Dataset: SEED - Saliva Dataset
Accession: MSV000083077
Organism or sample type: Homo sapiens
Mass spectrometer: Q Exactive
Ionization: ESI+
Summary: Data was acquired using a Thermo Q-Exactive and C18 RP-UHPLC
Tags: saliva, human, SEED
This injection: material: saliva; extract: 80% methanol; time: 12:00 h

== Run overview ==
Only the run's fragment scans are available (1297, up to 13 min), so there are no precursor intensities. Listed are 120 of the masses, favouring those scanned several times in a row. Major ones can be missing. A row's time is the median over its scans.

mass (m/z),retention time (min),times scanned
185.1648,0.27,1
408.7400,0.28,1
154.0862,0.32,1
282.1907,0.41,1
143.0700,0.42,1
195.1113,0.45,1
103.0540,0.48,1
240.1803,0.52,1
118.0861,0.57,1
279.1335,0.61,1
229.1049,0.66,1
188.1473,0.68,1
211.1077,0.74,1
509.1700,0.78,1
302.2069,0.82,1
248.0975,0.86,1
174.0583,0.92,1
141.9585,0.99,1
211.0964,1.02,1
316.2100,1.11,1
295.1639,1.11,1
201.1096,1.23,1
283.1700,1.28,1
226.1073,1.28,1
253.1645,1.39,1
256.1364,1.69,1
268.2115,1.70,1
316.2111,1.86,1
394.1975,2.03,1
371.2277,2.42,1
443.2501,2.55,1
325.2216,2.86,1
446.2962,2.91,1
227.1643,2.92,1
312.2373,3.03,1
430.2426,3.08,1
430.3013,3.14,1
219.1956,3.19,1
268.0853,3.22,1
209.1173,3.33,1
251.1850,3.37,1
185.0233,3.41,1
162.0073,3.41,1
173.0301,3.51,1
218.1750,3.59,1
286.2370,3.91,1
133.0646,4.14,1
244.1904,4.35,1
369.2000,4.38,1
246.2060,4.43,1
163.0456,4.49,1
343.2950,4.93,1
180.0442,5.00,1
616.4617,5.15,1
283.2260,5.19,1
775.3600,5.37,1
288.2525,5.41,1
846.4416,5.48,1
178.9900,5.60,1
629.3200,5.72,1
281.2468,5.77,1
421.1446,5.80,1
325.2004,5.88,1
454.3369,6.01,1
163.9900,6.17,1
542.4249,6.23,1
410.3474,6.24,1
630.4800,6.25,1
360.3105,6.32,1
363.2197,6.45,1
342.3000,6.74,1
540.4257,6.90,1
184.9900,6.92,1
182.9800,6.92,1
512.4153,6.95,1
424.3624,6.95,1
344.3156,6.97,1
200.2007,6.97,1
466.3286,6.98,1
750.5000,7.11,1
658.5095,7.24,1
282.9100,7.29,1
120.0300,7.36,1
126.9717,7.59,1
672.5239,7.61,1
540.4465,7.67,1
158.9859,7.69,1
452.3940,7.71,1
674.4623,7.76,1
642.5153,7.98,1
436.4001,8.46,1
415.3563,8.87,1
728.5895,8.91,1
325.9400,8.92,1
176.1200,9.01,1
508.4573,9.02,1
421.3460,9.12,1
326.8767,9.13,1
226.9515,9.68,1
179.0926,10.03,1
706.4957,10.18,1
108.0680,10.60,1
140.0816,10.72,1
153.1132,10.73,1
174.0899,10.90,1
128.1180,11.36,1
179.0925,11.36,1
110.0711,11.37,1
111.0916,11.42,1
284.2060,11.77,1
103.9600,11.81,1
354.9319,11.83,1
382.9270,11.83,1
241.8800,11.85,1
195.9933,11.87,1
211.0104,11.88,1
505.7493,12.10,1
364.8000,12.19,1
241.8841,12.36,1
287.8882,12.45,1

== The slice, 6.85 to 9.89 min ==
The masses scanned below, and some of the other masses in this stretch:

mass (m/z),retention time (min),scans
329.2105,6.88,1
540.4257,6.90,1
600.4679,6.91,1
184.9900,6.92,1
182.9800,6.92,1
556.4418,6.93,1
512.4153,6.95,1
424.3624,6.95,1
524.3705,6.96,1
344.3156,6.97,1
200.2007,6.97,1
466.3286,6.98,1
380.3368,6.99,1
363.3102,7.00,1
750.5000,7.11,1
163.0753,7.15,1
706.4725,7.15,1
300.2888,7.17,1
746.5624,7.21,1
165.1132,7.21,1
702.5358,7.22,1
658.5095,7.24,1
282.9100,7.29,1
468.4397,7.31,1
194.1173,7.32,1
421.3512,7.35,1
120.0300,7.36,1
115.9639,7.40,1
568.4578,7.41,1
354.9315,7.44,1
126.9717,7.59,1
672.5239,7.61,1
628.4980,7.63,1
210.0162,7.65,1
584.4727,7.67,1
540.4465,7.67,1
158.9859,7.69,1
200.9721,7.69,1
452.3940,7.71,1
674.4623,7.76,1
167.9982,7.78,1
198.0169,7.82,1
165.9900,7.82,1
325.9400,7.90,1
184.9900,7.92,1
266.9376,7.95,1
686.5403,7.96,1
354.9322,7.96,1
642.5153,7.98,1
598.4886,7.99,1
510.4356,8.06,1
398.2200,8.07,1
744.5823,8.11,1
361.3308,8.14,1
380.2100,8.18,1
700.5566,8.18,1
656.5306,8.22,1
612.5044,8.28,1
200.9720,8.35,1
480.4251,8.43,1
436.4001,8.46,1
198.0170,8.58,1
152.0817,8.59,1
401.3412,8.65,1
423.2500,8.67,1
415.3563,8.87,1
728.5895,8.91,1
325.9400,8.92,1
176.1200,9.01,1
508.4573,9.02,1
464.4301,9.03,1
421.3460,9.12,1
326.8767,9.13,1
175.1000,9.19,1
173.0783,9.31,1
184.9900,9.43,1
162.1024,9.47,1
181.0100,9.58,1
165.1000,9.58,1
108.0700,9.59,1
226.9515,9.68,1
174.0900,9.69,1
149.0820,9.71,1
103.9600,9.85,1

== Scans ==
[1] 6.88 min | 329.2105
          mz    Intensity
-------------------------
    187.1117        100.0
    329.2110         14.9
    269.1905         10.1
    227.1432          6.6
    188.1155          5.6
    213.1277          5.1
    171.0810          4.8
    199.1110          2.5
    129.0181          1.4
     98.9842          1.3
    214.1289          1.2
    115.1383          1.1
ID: Level 3: related to the [M+H]+ ion of 1,4a-dimethyl-9-oxo-7-propan-2-yl-3,4,10,10a-tetrahydro-2H-phenanthrene-1-carboxylic acid, CC(C)c1ccc2c(c1)C(=O)CC1C(C)(C(=O)O)CCCC21C, with +CH2 (+14.0157 Da). (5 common, 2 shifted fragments) Likely C21H28O3, observed as [M+H]+. Most simply one more CH2 (methylated form or homolog), position undetermined. The formula is firmer than the structure.
Peak assignments:
171.0810 C12H11O+
187.1117 C13H15O+
199.1110 C14H15O+
213.1277 C15H17O+
227.1432 C16H19O+
269.1905 C19H25O+ (loss of C2H4O2)
329.2110 C21H29O3+ precursor

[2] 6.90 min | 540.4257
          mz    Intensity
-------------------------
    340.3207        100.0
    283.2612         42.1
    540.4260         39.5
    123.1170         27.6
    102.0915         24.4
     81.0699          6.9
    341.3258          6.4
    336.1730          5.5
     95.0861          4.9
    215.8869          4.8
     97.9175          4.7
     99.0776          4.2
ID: C31H58NO6+; most likely C31H57NO6 as [M+H]+. No structure assigned. (p = 0.95). Class: Fatty Acyls.
Peak assignments:
81.0699 C6H9+
95.0861 C7H11+
102.0915 C5H12NO+
123.1170 C9H15+
340.3207 C21H42NO2+
540.4260 C31H58NO6+ precursor
Chance of each structure for C31H57NO6 [M+H]+:
23% CCCCCCCCCCCCCCCC(=O)OCCN1C(C)(C)CC(OC(=O)CCC(=O)O)CC1(C)C (in silico)
77% other

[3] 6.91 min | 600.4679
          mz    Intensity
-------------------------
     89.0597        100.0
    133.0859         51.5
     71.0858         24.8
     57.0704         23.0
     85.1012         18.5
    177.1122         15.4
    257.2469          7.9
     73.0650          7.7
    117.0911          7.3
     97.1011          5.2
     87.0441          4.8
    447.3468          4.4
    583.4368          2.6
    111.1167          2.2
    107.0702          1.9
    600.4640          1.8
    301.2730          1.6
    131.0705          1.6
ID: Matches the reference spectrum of Polidocanol. Formula C30H62O10, ion [M+NH4]+, structure C(CCCCCCCCCC)COCCOCCOCCOCCOCCOCCOCCOCCOCCO. Chain, branch and double-bond positions are not determined.
Peak assignments:
57.0704 C4H9+
71.0858 C5H11+
73.0650 C4H9O+
85.1012 C6H13+
89.0597 C4H9O2+
117.0911 C6H13O2+
133.0859 C6H13O3+
177.1122 C8H17O4+
257.2469 C16H33O2+
301.2730 C18H37O3+
600.4640 C30H66NO10+ precursor

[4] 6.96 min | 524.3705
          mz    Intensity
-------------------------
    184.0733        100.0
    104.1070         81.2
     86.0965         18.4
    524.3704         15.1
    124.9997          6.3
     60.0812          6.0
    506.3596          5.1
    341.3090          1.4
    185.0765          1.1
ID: Fragments are those of a lysophosphatidylcholine. Mass fits LPC 18:0, C26H54NO7P, as [M+H]+. The spectrum gives chain length, not branching or attachment site.
Peak assignments:
60.0812 C3H10N+
86.0965 C5H12N+
104.1070 C5H14NO+
124.9997 C2H6O4P+
184.0733 C5H15NO4P+
506.3596 C26H53NO6P+ (loss of H2O)
524.3704 C26H55NO7P+ precursor

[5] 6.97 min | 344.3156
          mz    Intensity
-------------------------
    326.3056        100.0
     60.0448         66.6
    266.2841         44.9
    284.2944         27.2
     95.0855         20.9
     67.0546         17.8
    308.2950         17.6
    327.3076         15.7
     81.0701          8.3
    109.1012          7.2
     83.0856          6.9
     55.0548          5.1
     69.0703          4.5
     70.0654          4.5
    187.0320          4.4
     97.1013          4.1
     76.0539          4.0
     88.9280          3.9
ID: Lipid Cer 20:0;O2 (C20H41NO3, [M+H]+); chains and positions are not fixed. (p = 0.92).
Peak assignments:
55.0548 C4H7+
60.0448 C2H6NO+
67.0546 C5H7+
69.0703 C5H9+
70.0654 C4H8N+
81.0701 C6H9+
83.0856 C6H11+
95.0855 C7H11+
97.1013 C7H13+
109.1012 C8H13+
266.2841 C18H36N+ (loss of C2H6O3)
284.2944 C18H38NO+ (loss of C2H4O2)
308.2950 C20H38NO+ (loss of 2 H2O)
326.3056 C20H40NO2+ (loss of H2O)

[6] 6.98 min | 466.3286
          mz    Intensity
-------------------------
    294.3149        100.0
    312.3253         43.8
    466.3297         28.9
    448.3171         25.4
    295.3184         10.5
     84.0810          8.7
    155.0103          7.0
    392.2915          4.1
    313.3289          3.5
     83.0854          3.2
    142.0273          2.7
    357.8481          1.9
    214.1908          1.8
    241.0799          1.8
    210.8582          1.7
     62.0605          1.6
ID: C23H49NO6P+; most likely C23H48NO6P as [M+H]+. No structure assigned. (p = 0.96).
Peak assignments:
84.0810 C5H10N+
155.0103 C3H8O5P+
294.3149 C20H40N+
312.3253 C20H42NO+
392.2915 C20H43NO4P+ (loss of C3H6O2)
448.3171 C23H47NO5P+ (loss of H2O)
466.3297 C23H49NO6P+ precursor

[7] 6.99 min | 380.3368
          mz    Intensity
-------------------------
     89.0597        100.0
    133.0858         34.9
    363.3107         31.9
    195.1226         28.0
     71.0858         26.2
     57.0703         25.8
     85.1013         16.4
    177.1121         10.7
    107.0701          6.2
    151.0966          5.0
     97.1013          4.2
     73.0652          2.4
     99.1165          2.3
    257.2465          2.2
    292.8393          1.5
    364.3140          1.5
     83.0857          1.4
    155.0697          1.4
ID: Likely 3,6,9,12-Tetraoxatetracosan-1-ol, CCCCCCCCCCCCOCCOCCOCCOCCO or a close isomer (C20H42O5, [M+NH4]+). (p = 0.80). Class: Organooxygen compounds.
Peak assignments:
57.0703 C4H9+
71.0858 C5H11+
85.1013 C6H13+
97.1013 C7H13+
107.0701 C4H11O3+
151.0966 C6H15O4+
195.1226 C8H19O5+
363.3107 C20H43O5+ (loss of NH3)

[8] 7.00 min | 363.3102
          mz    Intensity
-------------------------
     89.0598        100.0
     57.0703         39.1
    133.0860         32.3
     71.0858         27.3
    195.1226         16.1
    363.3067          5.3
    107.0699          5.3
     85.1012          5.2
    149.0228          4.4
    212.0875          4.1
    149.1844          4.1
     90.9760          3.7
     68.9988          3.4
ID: Comes out with scan 7, and together they fit one molecule, C20H42O5, as [M+NH4]+ there and [M+H]+ here. C20H42O5, [M+H]+: 3,6,9,12-Tetraoxatetracosan-1-ol or an isomer (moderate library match). CCCCCCCCCCCCOCCOCCOCCOCCO Branching and double-bond position are not determined by this spectrum.
Peak assignments:
57.0703 C4H9+
71.0858 C5H11+
85.1012 C6H13+
107.0699 C4H11O3+
195.1226 C8H19O5+
363.3067 C20H43O5+ precursor

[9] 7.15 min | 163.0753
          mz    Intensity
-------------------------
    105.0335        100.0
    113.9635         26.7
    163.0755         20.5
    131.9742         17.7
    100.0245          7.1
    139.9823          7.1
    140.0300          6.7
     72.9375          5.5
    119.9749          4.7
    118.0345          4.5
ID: Composition C10H11O2+; not identified further. (p = 0.92).
Peak assignments:
105.0335 C7H5O+ (loss of C3H6O)
163.0755 C10H11O2+ precursor

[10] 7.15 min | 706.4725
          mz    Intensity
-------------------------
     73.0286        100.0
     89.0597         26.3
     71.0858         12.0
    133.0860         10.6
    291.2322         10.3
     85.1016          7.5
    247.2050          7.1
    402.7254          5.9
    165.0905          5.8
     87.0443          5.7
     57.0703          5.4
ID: C36H68NO12+; most likely C36H64O12 as [M+NH4]+. No structure assigned. (p = 0.93).
Peak assignments:
57.0703 C4H9+
71.0858 C5H11+
73.0286 C3H5O2+
85.1016 C6H13+
87.0443 C4H7O2+
89.0597 C4H9O2+
133.0860 C6H13O3+
165.0905 C10H13O2+
247.2050 C17H27O+
291.2322 C19H31O2+
Chance of each structure for C36H64O12 [M+NH4]+:
15% CCCCCCCCCc1ccc(OCCOCCOCCOCCOCCOCCOCCOCCOCCOCCOC=O)cc1 (in silico)
8% CCCCCCCCCc1ccc(OCCOCCOCCOCCOCCOCCOCCOCCOCCOCC(=O)OC)cc1
7% CCCCCCCCCc1ccc(OCCOCCOCCOCCOCCOCCOCCOCCOCCOCCC(=O)O)cc1
70% other

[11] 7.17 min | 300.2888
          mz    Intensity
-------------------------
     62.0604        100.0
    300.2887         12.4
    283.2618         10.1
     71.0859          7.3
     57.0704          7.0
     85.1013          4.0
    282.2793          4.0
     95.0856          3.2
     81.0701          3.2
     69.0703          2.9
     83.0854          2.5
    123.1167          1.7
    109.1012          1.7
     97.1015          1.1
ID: Neutral formula C18H37NO2 ([M+H]+); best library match Palmitoylethanolamide, SMILES CCCCCCCCCCCCCCCC(=O)NCCO. Shorthand NAE 16:0. Branching and double-bond position are not determined by this spectrum.
Peak assignments:
57.0704 C4H9+
62.0604 C2H8NO+
69.0703 C5H9+
71.0859 C5H11+
81.0701 C6H9+
83.0854 C6H11+
85.1013 C6H13+
95.0856 C7H11+
97.1015 C7H13+
109.1012 C8H13+
123.1167 C9H15+
282.2793 C18H36NO+ (loss of H2O)
300.2887 C18H38NO2+ precursor

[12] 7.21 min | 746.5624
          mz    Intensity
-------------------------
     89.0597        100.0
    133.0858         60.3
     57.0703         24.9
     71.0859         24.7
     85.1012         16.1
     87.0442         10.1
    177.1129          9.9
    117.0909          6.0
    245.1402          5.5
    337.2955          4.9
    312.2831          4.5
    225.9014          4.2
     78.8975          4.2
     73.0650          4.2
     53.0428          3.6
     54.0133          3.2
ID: C37H80NO13+; most likely C37H76O13 as [M+NH4]+. No structure assigned. (p = 0.96).
Peak assignments:
57.0703 C4H9+
71.0859 C5H11+
73.0650 C4H9O+
85.1012 C6H13+
87.0442 C4H7O2+
89.0597 C4H9O2+
117.0909 C6H13O2+
133.0858 C6H13O3+
177.1129 C8H17O4+

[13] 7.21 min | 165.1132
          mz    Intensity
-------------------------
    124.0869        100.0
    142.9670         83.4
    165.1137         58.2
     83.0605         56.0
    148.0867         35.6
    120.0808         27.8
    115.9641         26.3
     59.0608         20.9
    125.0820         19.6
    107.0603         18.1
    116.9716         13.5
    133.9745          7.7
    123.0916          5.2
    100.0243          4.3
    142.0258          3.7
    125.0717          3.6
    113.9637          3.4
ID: Composition C8H13N4+; not identified further. (p = 1.00).
Peak assignments:
59.0608 C2H7N2+
83.0605 C4H7N2+ (loss of C4H6N2)
107.0603 C6H7N2+ (loss of C2H6N2)
123.0916 C7H11N2+ (loss of CH2N2)
124.0869 C6H10N3+ (loss of C2H3N)
125.0820 C5H9N4+ (loss of C3H4)
148.0867 C8H10N3+ (loss of NH3)
165.1137 C8H13N4+ precursor

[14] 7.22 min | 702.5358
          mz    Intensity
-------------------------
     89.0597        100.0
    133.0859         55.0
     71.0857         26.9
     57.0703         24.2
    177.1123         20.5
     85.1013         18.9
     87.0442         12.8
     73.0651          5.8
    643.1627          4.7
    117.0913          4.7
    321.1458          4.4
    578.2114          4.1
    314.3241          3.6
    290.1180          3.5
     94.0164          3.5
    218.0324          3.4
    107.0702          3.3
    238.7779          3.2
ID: C35H76NO12+; most likely C35H72O12 as [M+NH4]+. No structure assigned. (p = 0.94).
Peak assignments:
57.0703 C4H9+
71.0857 C5H11+
73.0651 C4H9O+
85.1013 C6H13+
87.0442 C4H7O2+
89.0597 C4H9O2+
117.0913 C6H13O2+
133.0859 C6H13O3+
177.1123 C8H17O4+

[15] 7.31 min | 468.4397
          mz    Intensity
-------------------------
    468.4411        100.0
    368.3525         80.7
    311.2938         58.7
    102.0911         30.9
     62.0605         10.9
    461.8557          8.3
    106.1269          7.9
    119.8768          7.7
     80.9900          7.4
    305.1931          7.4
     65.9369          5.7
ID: [M+H]+ of C29H57NO3; a weak lead is CCCCCCCCCCCCCCCCCC(=O)OCCN1C(C)(C)CC(O)CC1(C)C or something close to it. (p = 0.52).
Peak assignments:
62.0605 C2H8NO+
102.0911 C5H12NO+
311.2938 C20H39O2+
368.3525 C23H46NO2+
468.4411 C29H58NO3+ precursor
Chance of each structure for C29H57NO3 [M+H]+:
40% CCCCCCCCCCCCCCCCCC(=O)OCCN1C(C)(C)CC(O)CC1(C)C
60% other

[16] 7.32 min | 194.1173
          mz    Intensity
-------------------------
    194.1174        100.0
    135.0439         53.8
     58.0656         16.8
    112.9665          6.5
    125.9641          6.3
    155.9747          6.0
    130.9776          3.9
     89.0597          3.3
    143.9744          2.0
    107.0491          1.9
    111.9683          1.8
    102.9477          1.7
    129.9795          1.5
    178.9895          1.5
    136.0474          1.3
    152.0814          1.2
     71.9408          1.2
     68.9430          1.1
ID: Composition C11H16NO2+; not identified further. (p = 0.97).
Peak assignments:
58.0656 C3H8N+
135.0439 C8H7O2+ (loss of C3H9N)
194.1174 C11H16NO2+ precursor

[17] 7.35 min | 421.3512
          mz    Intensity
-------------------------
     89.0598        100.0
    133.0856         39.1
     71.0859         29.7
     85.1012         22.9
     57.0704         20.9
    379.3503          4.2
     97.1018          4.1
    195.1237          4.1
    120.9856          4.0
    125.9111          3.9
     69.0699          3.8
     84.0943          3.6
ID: C23H49O6+; most likely C23H48O6 as [M+H]+. No structure assigned. (p = 0.96).
Peak assignments:
57.0704 C4H9+
71.0859 C5H11+
85.1012 C6H13+
97.1018 C7H13+
195.1237 C8H19O5+
Chance of each structure for C23H48O6 [M+H]+:
48% 2-[2-[2-[2-(2-tridecoxyethoxy)ethoxy]ethoxy]ethoxy]ethanol, CCCCCCCCCCCCCOCCOCCOCCOCCOCCO
52% other

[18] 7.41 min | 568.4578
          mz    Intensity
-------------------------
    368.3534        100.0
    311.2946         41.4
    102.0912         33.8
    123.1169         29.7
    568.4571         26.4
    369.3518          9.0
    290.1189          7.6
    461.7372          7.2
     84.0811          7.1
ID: C33H62NO6+; most likely C33H61NO6 as [M+H]+. No structure assigned. (p = 0.96). Class: Fatty Acyls.
Peak assignments:
84.0811 C5H10N+
102.0912 C5H12NO+
123.1169 C9H15+
311.2946 C20H39O2+
368.3534 C23H46NO2+
568.4571 C33H62NO6+ precursor
Chance of each structure for C33H61NO6 [M+H]+:
22% CCCCCCCCCCCCCCCCCC(=O)OCCN1C(C)(C)CC(OC(=O)CCC(=O)O)CC1(C)C (in silico)
78% other

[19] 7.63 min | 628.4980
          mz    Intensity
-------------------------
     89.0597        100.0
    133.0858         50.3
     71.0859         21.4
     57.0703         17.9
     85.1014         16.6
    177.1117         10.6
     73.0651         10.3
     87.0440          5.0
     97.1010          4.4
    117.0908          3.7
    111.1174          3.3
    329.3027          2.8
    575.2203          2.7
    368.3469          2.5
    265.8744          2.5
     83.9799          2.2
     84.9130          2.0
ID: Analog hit: Polidocanol | CCCCCCCCCCCCOCCOCCOCCOCCOCCOCCOCCOCCOCCO | [M+NH4]+ | delta +28.0313 | +C2H4. (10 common, 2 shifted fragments) Ion C32H70NO10+, neutral C32H66O10. Reads as C2H4 more (chain two carbons longer, or two methyls). The scaffold is a hypothesis.
Peak assignments:
57.0703 C4H9+
71.0859 C5H11+
73.0651 C4H9O+
85.1014 C6H13+
87.0440 C4H7O2+
89.0597 C4H9O2+
97.1010 C7H13+
111.1174 C8H15+
117.0908 C6H13O2+
133.0858 C6H13O3+
177.1117 C8H17O4+

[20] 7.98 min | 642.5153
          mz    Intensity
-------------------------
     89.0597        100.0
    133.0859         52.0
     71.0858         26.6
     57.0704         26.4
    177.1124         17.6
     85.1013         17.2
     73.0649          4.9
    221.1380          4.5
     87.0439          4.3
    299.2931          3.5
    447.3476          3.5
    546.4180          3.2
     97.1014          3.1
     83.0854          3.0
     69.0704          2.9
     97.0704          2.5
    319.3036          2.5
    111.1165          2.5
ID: C33H72NO10+; most likely C33H68O10 as [M+NH4]+. No structure assigned. (p = 0.97).
Peak assignments:
57.0704 C4H9+
71.0858 C5H11+
73.0649 C4H9O+
85.1013 C6H13+
87.0439 C4H7O2+
89.0597 C4H9O2+
133.0859 C6H13O3+
177.1124 C8H17O4+
221.1380 C10H21O5+

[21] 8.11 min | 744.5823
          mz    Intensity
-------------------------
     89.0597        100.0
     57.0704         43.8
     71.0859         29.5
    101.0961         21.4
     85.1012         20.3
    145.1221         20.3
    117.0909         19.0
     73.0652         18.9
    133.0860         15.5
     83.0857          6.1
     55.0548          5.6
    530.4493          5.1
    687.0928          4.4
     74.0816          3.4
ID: C38H82NO12+; most likely C38H78O12 as [M+NH4]+. No structure assigned. (p = 0.98).
Peak assignments:
55.0548 C4H7+
57.0704 C4H9+
71.0859 C5H11+
73.0652 C4H9O+
83.0857 C6H11+
85.1012 C6H13+
89.0597 C4H9O2+
101.0961 C6H13O+
117.0909 C6H13O2+
133.0860 C6H13O3+
145.1221 C8H17O2+
Chance of each structure for C38H78O12 [M+NH4]+:
48% CCCCCCCCCCCCOCCOCCOCCOCCOCCOCCOCCOCCOCCOCCOCCOCCCC
14% CCCCCCCCCCCCCCCCOCCOCCOCCOCCOCCOCCOCCOCCOCCOCCOCCO
38% other

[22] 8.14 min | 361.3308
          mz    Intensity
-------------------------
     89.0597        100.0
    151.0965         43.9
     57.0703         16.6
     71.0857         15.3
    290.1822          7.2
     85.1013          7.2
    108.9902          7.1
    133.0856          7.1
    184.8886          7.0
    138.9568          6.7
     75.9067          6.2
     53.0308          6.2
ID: [M+H]+ of C21H44O4; a weak lead is 2-[2-(2-pentadecoxyethoxy)ethoxy]ethanol, CCCCCCCCCCCCCCCOCCOCCOCCO or something close to it. (p = 0.64).
Peak assignments:
57.0703 C4H9+
71.0857 C5H11+
85.1013 C6H13+
151.0965 C6H15O4+

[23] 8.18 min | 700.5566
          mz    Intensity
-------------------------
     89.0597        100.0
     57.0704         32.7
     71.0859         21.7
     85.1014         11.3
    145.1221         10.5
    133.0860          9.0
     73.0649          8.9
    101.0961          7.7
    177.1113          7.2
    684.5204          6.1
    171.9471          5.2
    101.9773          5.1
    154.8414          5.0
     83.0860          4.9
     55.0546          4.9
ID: [M+NH4]+ of C36H74O11; a weak lead is CCCCCCCCCCCCCCCCOCCOCCOCCOCCOCCOCCOCCOCCOCCOCCO or something close to it. (p = 0.56).
Peak assignments:
55.0546 C4H7+
57.0704 C4H9+
71.0859 C5H11+
73.0649 C4H9O+
83.0860 C6H11+
85.1014 C6H13+
89.0597 C4H9O2+
101.0961 C6H13O+
133.0860 C6H13O3+
145.1221 C8H17O2+
177.1113 C8H17O4+

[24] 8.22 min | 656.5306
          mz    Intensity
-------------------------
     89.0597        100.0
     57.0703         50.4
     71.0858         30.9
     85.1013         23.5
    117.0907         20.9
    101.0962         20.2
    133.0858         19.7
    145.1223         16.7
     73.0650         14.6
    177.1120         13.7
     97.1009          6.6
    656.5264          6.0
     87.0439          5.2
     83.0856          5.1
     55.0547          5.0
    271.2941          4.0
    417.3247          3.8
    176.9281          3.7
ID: [M+NH4]+ of C34H70O10; a weak lead is CCCCCCCCCCCCCCCCOCCOCCOCCOCCOCCOCCOCCOCCOCCO or something close to it. (p = 0.70).
Peak assignments:
55.0547 C4H7+
57.0703 C4H9+
71.0858 C5H11+
73.0650 C4H9O+
83.0856 C6H11+
85.1013 C6H13+
87.0439 C4H7O2+
97.1009 C7H13+
101.0962 C6H13O+
117.0907 C6H13O2+
145.1223 C8H17O2+
656.5264 C34H74NO10+ precursor

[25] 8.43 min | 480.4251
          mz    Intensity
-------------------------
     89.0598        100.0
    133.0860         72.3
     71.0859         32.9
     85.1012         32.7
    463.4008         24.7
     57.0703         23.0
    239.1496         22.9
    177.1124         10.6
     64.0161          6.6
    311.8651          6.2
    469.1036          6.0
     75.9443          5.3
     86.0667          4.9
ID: C26H58NO6+; most likely C26H54O6 as [M+NH4]+. No structure assigned. (p = 0.96).
Peak assignments:
57.0703 C4H9+
71.0859 C5H11+
85.1012 C6H13+
239.1496 C10H23O6+
463.4008 C26H55O6+ (loss of NH3)
Chance of each structure for C26H54O6 [M+NH4]+:
48% 2-[2-[2-[2-(2-hexadecoxyethoxy)ethoxy]ethoxy]ethoxy]ethanol, CCCCCCCCCCCCCCCCOCCOCCOCCOCCOCCO
52% other

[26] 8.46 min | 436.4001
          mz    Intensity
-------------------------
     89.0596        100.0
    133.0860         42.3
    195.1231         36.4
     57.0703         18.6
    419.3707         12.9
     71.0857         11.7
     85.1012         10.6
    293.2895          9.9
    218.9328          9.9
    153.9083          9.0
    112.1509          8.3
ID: [M+NH4]+ of C24H50O5; a weak lead is 2-[2-[2-(2-hexadecoxyethoxy)ethoxy]ethoxy]ethanol, CCCCCCCCCCCCCCCCOCCOCCOCCOCCO or something close to it. (p = 0.70).
Peak assignments:
57.0703 C4H9+
71.0857 C5H11+
85.1012 C6H13+
195.1231 C8H19O5+

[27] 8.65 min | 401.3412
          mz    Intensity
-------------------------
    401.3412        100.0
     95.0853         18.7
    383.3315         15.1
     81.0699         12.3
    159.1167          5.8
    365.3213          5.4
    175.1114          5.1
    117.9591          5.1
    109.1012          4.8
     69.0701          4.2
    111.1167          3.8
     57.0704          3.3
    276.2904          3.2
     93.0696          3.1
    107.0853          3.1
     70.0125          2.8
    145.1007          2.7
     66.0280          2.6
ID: Composition C27H45O2+; not identified further. (p = 1.00).
Peak assignments:
57.0704 C4H9+
69.0701 C5H9+
81.0699 C6H9+
93.0696 C7H9+
95.0853 C7H11+
107.0853 C8H11+
109.1012 C8H13+
111.1167 C8H15+
145.1007 C11H13+
159.1167 C12H15+
175.1114 C12H15O+
365.3213 C27H41+ (loss of 2 H2O)
383.3315 C27H43O+ (loss of H2O)
401.3412 C27H45O2+ precursor

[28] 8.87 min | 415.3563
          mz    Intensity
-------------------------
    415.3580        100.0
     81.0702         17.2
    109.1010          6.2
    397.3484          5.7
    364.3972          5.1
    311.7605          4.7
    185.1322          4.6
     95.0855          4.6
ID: Composition C28H47O2+; not identified further. (p = 0.97).
Peak assignments:
81.0702 C6H9+
95.0855 C7H11+
109.1010 C8H13+
185.1322 C14H17+
415.3580 C28H47O2+ precursor
Chance of each structure for C28H46O2 [M+H]+:
16% CC(C)CCCC(C)C1CCC2C3C(=O)C=C4C(C)(C)OCCC4(C)C3CCC12C
12% CC(C)CCCC(C)C1CCC2C3C(=O)C4CC45CC(O)CCC5(C)C3CCC12C
12% COC1CCC2(C)C(=CC(=O)C3C2CCC2(C)C(C(C)CCCC(C)C)CCC32)C1
7% CC1CCC2(C)C(=CC(=O)C3C2CCC2(C)C(C(C)CCCC(C)(C)O)CCC32)C1
53% other

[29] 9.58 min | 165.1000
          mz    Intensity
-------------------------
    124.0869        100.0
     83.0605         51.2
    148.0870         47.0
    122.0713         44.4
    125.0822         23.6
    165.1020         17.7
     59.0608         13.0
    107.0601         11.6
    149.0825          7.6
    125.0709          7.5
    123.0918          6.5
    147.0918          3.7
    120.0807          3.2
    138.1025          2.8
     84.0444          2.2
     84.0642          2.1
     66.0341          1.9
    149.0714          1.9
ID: Small ions: 125.0822 C5H9N4+, 124.0869 C6H10N3+, 123.0918 C7H11N2+, 122.0713 C6H8N3+, 107.0601 C6H7N2+, 83.0605 C4H7N2+, 59.0608 C2H7N2+.

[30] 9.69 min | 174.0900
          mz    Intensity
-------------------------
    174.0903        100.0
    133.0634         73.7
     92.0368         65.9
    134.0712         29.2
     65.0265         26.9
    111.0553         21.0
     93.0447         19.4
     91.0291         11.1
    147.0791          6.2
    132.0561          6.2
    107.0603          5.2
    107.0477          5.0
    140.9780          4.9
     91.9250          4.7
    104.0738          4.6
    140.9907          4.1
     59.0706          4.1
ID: Small ions: 134.0712 C7H8N3+, 107.0603 C6H7N2+.

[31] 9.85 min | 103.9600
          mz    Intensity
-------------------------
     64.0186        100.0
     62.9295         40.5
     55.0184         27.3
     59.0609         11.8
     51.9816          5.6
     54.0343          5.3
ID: No confident match or formula.

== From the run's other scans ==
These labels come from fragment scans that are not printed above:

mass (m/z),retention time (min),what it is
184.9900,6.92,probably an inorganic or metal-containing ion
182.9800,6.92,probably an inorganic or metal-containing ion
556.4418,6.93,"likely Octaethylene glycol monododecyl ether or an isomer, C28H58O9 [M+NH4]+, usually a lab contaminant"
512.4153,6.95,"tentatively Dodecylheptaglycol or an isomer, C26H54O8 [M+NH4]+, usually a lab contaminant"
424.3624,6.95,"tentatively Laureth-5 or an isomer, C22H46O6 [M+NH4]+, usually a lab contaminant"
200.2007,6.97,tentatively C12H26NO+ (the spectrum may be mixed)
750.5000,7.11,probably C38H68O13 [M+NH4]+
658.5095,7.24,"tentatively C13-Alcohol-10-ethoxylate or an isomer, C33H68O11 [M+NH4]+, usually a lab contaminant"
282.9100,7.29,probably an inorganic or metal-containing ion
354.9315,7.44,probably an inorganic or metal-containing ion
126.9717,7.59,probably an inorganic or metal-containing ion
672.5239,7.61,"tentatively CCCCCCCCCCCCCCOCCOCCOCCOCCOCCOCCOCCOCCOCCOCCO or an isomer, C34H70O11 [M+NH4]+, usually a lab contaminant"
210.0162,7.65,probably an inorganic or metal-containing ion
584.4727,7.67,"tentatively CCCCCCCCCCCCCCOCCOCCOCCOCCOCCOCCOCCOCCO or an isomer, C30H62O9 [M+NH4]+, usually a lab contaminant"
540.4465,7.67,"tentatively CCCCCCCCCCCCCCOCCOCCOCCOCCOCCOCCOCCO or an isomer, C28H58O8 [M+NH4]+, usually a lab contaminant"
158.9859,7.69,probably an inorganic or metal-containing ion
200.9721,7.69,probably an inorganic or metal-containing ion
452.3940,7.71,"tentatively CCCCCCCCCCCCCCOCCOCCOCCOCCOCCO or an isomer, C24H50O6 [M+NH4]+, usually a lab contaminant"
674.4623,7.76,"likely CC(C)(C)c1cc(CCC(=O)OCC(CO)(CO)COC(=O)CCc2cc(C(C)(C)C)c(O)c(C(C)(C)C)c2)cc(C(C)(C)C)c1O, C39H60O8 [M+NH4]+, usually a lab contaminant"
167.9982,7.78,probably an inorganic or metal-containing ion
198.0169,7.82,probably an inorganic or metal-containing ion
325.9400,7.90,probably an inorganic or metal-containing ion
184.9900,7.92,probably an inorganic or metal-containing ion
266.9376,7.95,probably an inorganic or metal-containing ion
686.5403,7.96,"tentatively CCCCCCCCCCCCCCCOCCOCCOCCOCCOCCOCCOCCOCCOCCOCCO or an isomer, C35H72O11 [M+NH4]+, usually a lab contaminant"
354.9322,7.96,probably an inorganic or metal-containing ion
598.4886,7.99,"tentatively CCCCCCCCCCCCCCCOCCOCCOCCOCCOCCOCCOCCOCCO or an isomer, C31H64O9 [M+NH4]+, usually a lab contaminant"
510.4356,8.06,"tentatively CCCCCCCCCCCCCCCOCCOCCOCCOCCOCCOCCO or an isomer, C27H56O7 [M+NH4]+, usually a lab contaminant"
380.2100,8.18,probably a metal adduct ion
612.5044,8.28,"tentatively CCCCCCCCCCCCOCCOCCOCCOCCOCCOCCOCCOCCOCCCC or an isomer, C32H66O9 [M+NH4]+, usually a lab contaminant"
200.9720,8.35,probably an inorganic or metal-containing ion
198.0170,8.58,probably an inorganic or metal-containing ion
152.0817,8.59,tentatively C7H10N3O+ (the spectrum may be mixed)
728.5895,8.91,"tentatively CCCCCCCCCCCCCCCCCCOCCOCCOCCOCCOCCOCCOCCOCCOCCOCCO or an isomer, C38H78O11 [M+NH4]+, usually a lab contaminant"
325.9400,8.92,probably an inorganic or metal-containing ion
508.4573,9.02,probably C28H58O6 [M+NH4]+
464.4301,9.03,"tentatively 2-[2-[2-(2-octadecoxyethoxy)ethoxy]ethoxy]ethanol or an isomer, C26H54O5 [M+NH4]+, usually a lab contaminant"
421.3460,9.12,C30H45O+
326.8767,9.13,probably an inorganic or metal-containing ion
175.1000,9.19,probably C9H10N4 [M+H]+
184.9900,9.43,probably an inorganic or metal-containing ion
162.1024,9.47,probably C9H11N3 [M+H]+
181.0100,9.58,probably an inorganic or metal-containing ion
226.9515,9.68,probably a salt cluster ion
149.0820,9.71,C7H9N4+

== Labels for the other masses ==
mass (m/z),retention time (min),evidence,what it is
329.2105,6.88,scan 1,probably C21H28O3 [M+H]+
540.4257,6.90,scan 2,probably C31H57NO6 [M+H]+
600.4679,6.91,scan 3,"putatively Polidocanol or an isomer, C30H62O10 [M+NH4]+, usually a lab contaminant"
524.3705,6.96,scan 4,"LPC 18:0, C26H54NO7P [M+H]+"
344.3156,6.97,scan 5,"Cer 20:0;O2, C20H41NO3 [M+H]+"
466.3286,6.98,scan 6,probably C23H48NO6P [M+H]+
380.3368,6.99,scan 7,"likely 3,6,9,12-Tetraoxatetracosan-1-ol or an isomer, C20H42O5 [M+NH4]+, usually a lab contaminant"
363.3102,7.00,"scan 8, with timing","probably [M+H]+ of the molecule that gives 380.3368 (likely 3,6,9,12-Tetraoxatetracosan-1-ol or an isomer), usually a lab contaminant"
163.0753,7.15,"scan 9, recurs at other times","C10H11O2+ (perhaps background, or a peak's tail)"
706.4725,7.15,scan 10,probably C36H64O12 [M+NH4]+
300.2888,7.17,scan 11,"putatively Palmitoylethanolamide or an isomer, C18H37NO2 [M+H]+"
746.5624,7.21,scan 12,probably C37H76O13 [M+NH4]+
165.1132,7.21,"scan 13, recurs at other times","C8H13N4+ (perhaps background, or a peak's tail)"
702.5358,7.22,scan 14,probably C35H72O12 [M+NH4]+
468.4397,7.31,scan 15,"tentatively CCCCCCCCCCCCCCCCCC(=O)OCCN1C(C)(C)CC(O)CC1(C)C or an isomer, C29H57NO3 [M+H]+, usually a lab contaminant"
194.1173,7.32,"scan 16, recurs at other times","C11H16NO2+ (perhaps background, or a peak's tail)"
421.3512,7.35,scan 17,probably C23H48O6 [M+H]+
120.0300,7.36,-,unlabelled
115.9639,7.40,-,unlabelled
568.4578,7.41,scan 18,probably C33H61NO6 [M+H]+
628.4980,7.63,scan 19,"probably C32H66O10 [M+NH4]+, in a PEG-type series, so probably a contaminant"
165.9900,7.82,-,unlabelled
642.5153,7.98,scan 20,"probably C33H68O10 [M+NH4]+, in a PEG-type series, so probably a contaminant"
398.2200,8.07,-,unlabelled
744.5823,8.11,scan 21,"probably C38H78O12 [M+NH4]+, in a PEG-type series, so probably a contaminant"
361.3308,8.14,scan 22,"tentatively 2-[2-(2-pentadecoxyethoxy)ethoxy]ethanol or an isomer, C21H44O4 [M+H]+, usually a lab contaminant"
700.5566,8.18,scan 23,"tentatively CCCCCCCCCCCCCCCCOCCOCCOCCOCCOCCOCCOCCOCCOCCOCCO or an isomer, C36H74O11 [M+NH4]+, usually a lab contaminant"
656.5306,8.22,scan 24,"tentatively CCCCCCCCCCCCCCCCOCCOCCOCCOCCOCCOCCOCCOCCOCCO or an isomer, C34H70O10 [M+NH4]+, usually a lab contaminant"
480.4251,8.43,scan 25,"probably C26H54O6 [M+NH4]+, in a PEG-type series, so probably a contaminant"
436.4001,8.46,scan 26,"tentatively 2-[2-[2-(2-hexadecoxyethoxy)ethoxy]ethoxy]ethanol or an isomer, C24H50O5 [M+NH4]+, usually a lab contaminant"
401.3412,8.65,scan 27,C27H45O2+
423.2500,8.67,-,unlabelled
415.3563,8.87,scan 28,C28H47O2+
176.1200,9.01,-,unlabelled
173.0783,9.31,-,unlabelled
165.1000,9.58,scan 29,unlabelled
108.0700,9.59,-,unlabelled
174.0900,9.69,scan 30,unlabelled
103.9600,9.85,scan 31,unlabelled

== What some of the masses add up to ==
- At 6.99 min, 2 masses probably come from one molecule, likely 3,6,9,12-Tetraoxatetracosan-1-ol or an isomer (C20H42O5), usually a lab contaminant: 380.3368 [M+NH4]+ and 363.3102 [M+H]+.